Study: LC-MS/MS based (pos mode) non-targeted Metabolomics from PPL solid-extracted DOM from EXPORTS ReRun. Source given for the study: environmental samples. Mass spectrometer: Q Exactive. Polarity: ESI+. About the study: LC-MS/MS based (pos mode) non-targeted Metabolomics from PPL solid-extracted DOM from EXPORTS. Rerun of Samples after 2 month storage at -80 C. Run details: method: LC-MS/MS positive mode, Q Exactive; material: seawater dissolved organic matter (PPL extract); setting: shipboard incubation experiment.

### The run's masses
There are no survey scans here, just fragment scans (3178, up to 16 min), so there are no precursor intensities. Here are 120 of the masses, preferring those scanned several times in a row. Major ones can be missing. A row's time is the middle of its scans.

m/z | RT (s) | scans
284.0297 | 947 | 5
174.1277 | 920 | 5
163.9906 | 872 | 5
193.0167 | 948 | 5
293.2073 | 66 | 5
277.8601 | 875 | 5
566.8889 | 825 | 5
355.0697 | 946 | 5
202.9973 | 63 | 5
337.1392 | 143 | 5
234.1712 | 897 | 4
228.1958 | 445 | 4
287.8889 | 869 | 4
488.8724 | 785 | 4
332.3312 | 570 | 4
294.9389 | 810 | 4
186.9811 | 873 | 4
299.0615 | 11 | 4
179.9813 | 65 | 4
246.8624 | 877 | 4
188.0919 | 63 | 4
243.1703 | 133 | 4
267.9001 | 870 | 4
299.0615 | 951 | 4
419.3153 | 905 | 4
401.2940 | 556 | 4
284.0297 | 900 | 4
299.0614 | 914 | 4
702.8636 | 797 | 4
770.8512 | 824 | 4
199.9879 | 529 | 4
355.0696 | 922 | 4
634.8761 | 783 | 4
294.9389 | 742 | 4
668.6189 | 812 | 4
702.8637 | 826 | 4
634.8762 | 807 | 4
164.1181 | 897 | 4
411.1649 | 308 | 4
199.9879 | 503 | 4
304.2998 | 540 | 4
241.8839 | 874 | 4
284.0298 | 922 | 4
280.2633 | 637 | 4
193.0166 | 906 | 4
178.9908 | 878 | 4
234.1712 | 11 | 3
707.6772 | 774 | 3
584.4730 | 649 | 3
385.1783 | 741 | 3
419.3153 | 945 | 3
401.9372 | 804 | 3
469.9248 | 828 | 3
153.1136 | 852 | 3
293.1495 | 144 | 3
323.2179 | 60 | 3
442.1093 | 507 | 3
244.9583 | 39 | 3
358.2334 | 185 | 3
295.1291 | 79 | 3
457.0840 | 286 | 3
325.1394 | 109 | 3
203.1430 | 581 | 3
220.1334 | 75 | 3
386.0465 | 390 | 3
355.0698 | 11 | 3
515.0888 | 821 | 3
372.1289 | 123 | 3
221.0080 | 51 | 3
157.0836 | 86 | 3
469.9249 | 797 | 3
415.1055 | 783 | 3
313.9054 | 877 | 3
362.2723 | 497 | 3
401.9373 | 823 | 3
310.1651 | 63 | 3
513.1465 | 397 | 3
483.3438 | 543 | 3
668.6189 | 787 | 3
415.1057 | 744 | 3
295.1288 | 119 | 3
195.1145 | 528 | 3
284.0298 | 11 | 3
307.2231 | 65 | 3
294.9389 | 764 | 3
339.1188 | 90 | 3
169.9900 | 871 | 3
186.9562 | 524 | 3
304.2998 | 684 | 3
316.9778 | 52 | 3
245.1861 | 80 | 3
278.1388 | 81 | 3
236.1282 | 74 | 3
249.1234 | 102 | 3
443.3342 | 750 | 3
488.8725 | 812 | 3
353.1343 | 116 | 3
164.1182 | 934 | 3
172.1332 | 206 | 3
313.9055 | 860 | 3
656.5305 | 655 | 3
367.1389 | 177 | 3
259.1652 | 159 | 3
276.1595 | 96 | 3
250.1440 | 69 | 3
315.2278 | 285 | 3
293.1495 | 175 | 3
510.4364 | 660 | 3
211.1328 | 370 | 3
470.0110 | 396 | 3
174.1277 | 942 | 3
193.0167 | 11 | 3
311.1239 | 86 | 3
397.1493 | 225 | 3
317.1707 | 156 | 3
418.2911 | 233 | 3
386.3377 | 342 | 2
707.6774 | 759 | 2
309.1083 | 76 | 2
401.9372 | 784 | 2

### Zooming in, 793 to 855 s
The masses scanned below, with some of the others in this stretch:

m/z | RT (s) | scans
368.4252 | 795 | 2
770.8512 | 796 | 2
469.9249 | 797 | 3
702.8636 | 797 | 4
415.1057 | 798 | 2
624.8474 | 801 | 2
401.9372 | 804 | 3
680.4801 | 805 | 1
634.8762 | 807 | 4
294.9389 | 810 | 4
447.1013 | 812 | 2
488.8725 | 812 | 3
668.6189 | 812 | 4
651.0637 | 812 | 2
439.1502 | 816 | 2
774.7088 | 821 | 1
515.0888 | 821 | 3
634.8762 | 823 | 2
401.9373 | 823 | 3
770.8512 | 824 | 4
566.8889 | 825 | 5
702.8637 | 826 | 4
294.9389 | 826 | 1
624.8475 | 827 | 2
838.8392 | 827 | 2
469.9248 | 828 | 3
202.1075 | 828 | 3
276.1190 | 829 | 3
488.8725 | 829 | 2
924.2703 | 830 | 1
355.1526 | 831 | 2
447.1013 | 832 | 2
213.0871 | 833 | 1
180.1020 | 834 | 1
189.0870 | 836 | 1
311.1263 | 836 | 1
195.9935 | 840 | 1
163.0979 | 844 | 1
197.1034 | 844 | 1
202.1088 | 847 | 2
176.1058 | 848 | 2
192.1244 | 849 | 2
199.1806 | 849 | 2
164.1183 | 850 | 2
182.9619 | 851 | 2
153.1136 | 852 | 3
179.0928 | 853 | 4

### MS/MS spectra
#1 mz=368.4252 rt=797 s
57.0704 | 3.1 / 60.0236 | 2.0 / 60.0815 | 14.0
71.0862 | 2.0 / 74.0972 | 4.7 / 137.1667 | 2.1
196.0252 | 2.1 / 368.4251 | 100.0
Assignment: Ion C25H54N+, likely [M]+ of C25H54N; structure open.
Candidates for C25H54N [M]+, with the chance of each: docosyl(trimethyl)azanium, CCCCCCCCCCCCCCCCCCCCCC[N+](C)(C)C (0.51); something else (0.49)
Annotated peaks: 57.0704 = C4H9+; 60.0815 = C3H10N+; 71.0862 = C5H11+; 74.0972 = C4H12N+; 368.4251 = C25H54N+ precursor

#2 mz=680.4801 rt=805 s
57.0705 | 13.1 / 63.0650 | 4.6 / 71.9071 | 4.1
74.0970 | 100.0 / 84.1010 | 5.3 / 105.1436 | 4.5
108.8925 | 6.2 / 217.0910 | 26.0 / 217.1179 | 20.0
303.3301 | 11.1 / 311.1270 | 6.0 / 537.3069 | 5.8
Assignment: Low-mass fragments fit 74.0970 C4H12N+, 57.0705 C4H9+.

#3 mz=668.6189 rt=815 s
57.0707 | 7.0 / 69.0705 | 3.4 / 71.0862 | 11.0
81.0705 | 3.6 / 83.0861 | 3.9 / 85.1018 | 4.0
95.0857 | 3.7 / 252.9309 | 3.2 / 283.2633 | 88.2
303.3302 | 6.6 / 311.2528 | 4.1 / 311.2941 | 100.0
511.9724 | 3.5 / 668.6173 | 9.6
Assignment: Ion formula C41H82NO5+; adduct and structure open.

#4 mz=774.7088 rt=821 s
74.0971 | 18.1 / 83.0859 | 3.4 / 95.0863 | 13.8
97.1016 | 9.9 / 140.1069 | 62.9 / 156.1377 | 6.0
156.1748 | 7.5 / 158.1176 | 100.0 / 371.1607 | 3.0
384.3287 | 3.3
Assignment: Low-mass fragments fit 158.1176 C8H16NO2+, 156.1748 C10H22N+, 140.1069 C8H14NO+, 97.1016 C7H13+.

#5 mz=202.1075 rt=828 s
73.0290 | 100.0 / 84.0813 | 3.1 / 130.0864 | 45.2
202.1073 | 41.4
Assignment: Ion formula C9H16NO4+; adduct and structure open. Class: Carboxylic acids and derivatives.
Annotated peaks: 73.0290 = C3H5O2+ (C6H11NO2 lost); 130.0864 = C6H12NO2+ (C3H4O2 lost); 202.1073 = C9H16NO4+ precursor

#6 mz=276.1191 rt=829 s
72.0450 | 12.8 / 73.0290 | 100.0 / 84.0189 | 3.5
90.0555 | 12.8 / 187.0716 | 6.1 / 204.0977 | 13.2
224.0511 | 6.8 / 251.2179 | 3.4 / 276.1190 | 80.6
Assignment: Ion formula C10H18N3O6+; adduct and structure open.
Annotated peaks: 72.0450 = C3H6NO+; 73.0290 = C3H5O2+; 90.0555 = C3H8NO2+ (C7H10N2O4 lost); 187.0716 = C7H11N2O4+ (C3H7NO2 lost); 204.0977 = C7H14N3O4+ (C3H4O2 lost); 276.1190 = C10H18N3O6+ precursor

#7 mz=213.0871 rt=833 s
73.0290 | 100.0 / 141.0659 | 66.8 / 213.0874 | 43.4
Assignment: Ion formula C9H13N2O4+; adduct and structure open.
Annotated peaks: 73.0290 = C3H5O2+ (C6H8N2O2 lost); 141.0659 = C6H9N2O2+ (C3H4O2 lost); 213.0874 = C9H13N2O4+ precursor

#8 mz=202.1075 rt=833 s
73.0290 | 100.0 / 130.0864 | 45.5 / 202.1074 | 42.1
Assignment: Ion formula C9H16NO4+; adduct and structure open. Class: Carboxylic acids and derivatives.
Annotated peaks: 73.0290 = C3H5O2+ (C6H11NO2 lost); 130.0864 = C6H12NO2+ (C3H4O2 lost); 202.1074 = C9H16NO4+ precursor

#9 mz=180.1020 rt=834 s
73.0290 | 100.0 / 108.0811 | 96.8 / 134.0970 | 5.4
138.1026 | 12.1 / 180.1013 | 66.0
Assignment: Ion formula C10H14NO2+; adduct and structure open.
Annotated peaks: 73.0290 = C3H5O2+ (C7H9N lost); 108.0811 = C7H10N+ (C3H4O2 lost); 134.0970 = C9H12N+ (CH2O2 lost); 180.1013 = C10H14NO2+ precursor

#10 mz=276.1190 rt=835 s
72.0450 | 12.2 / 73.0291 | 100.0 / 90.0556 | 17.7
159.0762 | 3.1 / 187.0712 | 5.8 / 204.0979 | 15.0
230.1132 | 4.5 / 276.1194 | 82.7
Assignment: Ion formula C10H18N3O6+; adduct and structure open.
Annotated peaks: 72.0450 = C3H6NO+; 73.0291 = C3H5O2+; 90.0556 = C3H8NO2+ (C7H10N2O4 lost); 187.0712 = C7H11N2O4+ (C3H7NO2 lost); 204.0979 = C7H14N3O4+ (C3H4O2 lost); 230.1132 = C9H16N3O4+ (CH2O2 lost); 276.1194 = C10H18N3O6+ precursor

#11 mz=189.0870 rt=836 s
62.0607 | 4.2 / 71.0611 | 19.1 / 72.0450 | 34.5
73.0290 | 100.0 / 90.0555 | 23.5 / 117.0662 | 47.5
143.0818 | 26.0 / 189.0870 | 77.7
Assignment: Ion formula C7H13N2O4+; adduct and structure open. Class: Carboxylic acids and derivatives.
Annotated peaks: 62.0607 = C2H8NO+ (C5H5NO3 lost); 71.0611 = C3H7N2+ (C4H6O4 lost); 72.0450 = C3H6NO+ (C4H7NO3 lost); 73.0290 = C3H5O2+ (C4H8N2O2 lost); 90.0555 = C3H8NO2+ (C4H5NO2 lost); 117.0662 = C4H9N2O2+ (C3H4O2 lost); 143.0818 = C6H11N2O2+ (CH2O2 lost); 189.0870 = C7H13N2O4+ precursor

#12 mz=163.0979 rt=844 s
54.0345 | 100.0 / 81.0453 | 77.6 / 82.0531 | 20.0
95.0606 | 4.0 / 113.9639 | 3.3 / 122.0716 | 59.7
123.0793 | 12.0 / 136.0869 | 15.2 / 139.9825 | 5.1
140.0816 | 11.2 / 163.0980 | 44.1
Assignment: Ion formula C8H11N4+; adduct and structure open.
Annotated peaks: 54.0345 = C3H4N+ (C5H7N3 lost); 81.0453 = C4H5N2+ (C4H6N2 lost); 95.0606 = C5H7N2+ (C3H4N2 lost); 122.0716 = C6H8N3+ (C2H3N lost); 123.0793 = C6H9N3+•; 136.0869 = C7H10N3+ (HCN lost); 163.0980 = C8H11N4+ precursor

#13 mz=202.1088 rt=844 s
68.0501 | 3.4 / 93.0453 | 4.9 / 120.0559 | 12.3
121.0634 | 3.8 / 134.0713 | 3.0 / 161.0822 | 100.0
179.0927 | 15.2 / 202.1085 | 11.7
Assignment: Ion formula C10H12N5+; adduct and structure open.
Annotated peaks: 93.0453 = C5H5N2+ (C5H7N3 lost); 120.0559 = C6H6N3+ (C4H6N2 lost); 161.0822 = C8H9N4+ (C2H3N lost); 202.1085 = C10H12N5+ precursor

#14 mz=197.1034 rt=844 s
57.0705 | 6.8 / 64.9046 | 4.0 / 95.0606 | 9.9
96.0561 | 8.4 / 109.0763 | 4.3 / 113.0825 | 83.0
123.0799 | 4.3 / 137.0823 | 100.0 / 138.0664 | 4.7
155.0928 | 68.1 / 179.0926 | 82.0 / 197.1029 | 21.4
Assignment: Ion C8H13N4O2+, likely [M+H]+ of C8H12N4O2; structure open.
Annotated peaks: 57.0705 = C4H9+ (C4H4N4O2 lost); 95.0606 = C5H7N2+ (C3H6N2O2 lost); 96.0561 = C4H6N3+ (C4H7NO2 lost); 109.0763 = C6H9N2+ (C2H4N2O2 lost); 113.0825 = C4H9N4+ (C4H4O2 lost); 137.0823 = C6H9N4+ (C2H4O2 lost); 138.0664 = C6H8N3O+ (C2H5NO lost); 155.0928 = C6H11N4O+ (C2H2O lost); 179.0926 = C8H11N4O+ (H2O lost); 197.1029 = C8H13N4O2+ precursor

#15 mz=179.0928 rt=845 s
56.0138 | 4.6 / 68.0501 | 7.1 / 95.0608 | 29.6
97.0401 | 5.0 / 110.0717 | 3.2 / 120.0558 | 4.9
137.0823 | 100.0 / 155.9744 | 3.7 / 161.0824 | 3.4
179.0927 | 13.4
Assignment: Ion formula C8H11N4O+; adduct and structure open.
Annotated peaks: 56.0138 = C2H2NO+ (C6H9N3 lost); 68.0501 = C4H6N+ (C4H5N3O lost); 95.0608 = C5H7N2+ (C3H4N2O lost); 97.0401 = C4H5N2O+ (C4H6N2 lost); 120.0558 = C6H6N3+ (C2H5NO lost); 137.0823 = C6H9N4+ (C2H2O lost); 179.0927 = C8H11N4O+ precursor

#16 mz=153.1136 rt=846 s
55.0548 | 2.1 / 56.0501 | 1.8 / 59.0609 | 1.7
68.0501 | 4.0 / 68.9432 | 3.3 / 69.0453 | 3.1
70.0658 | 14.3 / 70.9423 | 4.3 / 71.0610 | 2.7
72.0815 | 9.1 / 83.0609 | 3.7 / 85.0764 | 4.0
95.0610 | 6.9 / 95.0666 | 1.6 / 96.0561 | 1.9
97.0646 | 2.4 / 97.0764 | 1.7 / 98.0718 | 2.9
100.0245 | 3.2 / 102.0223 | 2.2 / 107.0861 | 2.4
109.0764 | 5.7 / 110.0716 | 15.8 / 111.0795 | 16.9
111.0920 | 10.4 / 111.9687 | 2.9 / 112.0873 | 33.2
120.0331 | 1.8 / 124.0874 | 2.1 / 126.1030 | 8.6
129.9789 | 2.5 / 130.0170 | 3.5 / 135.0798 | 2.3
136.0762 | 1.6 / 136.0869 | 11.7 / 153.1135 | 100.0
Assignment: Ion formula C7H13N4+; adduct and structure open.
Annotated peaks: 55.0548 = C4H7+ (C3H6N4 lost); 56.0501 = C3H6N+ (C4H7N3 lost); 59.0609 = C2H7N2+ (C5H6N2 lost); 68.0501 = C4H6N+ (C3H7N3 lost); 69.0453 = C3H5N2+ (C4H8N2 lost); 70.0658 = C4H8N+ (C3H5N3 lost); 71.0610 = C3H7N2+ (C4H6N2 lost); 72.0815 = C4H10N+ (C3H3N3 lost); 83.0609 = C4H7N2+ (C3H6N2 lost); 85.0764 = C4H9N2+ (C3H4N2 lost); 95.0610 = C5H7N2+ (C2H6N2 lost); 96.0561 = C4H6N3+ (C3H7N lost); 97.0764 = C5H9N2+ (C2H4N2 lost); 98.0718 = C4H8N3+ (C3H5N lost); 109.0764 = C6H9N2+ (CH4N2 lost); 110.0716 = C5H8N3+ (C2H5N lost); 111.0920 = C6H11N2+ (CH2N2 lost); 112.0873 = C5H10N3+ (C2H3N lost); 124.0874 = C6H10N3+ (CH3N lost); 126.1030 = C6H12N3+ (HCN lost); 136.0869 = C7H10N3+ (NH3 lost); 153.1135 = C7H13N4+ precursor

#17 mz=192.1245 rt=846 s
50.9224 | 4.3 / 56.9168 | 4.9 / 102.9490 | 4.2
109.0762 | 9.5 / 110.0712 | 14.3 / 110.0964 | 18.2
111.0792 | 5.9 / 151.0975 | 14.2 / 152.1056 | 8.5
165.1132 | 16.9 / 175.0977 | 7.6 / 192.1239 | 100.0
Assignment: Ion formula C9H14N5+; adduct and structure open.
Annotated peaks: 109.0762 = C6H9N2+ (C3H5N3 lost); 110.0712 = C5H8N3+ (C4H6N2 lost); 110.0964 = C7H12N+ (C2H2N4 lost); 151.0975 = C7H11N4+ (C2H3N lost); 152.1056 = C7H12N4+•; 165.1132 = C8H13N4+ (HCN lost); 175.0977 = C9H11N4+ (NH3 lost); 192.1239 = C9H14N5+ precursor

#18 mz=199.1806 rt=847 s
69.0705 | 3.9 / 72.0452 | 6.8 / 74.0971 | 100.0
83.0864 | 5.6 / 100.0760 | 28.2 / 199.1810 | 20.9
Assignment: Ion C11H23N2O+, likely [M+H]+ of C11H22N2O; structure open. Class: Organic carbonic acids and derivatives.
Candidates for C11H22N2O [M+H]+, with the chance of each: 3-cyclohexyl-1,1-diethylurea, CCN(CC)C(=O)NC1CCCCC1 (0.20); something else (0.80)
Annotated peaks: 72.0452 = C3H6NO+ (C8H17N lost); 74.0971 = C4H12N+ (C7H11NO lost); 83.0864 = C6H11+ (C5H12N2O lost); 100.0760 = C5H10NO+ (C6H13N lost); 199.1810 = C11H23N2O+ precursor

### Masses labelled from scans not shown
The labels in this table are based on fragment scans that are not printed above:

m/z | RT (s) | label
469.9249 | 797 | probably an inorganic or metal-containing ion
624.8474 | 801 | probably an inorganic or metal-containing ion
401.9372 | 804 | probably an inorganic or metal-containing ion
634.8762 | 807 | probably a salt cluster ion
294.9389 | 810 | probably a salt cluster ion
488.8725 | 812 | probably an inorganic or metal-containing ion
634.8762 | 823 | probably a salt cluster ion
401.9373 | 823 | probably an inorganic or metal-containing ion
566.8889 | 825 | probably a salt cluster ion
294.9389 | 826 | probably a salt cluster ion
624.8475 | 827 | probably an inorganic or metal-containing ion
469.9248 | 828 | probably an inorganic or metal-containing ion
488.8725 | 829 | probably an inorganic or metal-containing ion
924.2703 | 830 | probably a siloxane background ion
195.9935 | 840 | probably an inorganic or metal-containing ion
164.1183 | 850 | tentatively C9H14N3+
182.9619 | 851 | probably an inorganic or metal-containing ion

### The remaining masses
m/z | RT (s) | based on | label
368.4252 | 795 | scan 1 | probably C25H54N [M]+
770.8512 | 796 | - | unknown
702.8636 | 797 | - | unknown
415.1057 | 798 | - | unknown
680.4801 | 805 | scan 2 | unknown
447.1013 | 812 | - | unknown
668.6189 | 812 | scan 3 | probably C41H82NO5+
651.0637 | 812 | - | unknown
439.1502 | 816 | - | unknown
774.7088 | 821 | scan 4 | unknown
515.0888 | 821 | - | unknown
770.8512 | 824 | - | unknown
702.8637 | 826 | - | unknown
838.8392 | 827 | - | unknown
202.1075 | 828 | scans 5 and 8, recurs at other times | C9H16NO4+ (perhaps background, or a peak's tail)
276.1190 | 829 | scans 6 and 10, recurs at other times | C10H18N3O6+ (perhaps background, or a peak's tail)
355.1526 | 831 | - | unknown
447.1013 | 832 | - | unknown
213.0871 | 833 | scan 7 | C9H13N2O4+
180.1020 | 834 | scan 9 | C10H14NO2+
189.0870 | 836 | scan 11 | C7H13N2O4+
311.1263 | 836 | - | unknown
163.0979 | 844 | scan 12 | C8H11N4+
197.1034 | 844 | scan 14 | probably C8H12N4O2 [M+H]+
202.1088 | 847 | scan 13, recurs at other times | C10H12N5+ (perhaps background, or a peak's tail)
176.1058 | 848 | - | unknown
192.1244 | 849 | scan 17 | C9H14N5+
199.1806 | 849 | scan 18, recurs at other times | probably C11H22N2O [M+H]+ (perhaps background, or a peak's tail)
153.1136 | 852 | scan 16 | C7H13N4+
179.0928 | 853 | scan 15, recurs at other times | C8H11N4O+ (perhaps background, or a peak's tail)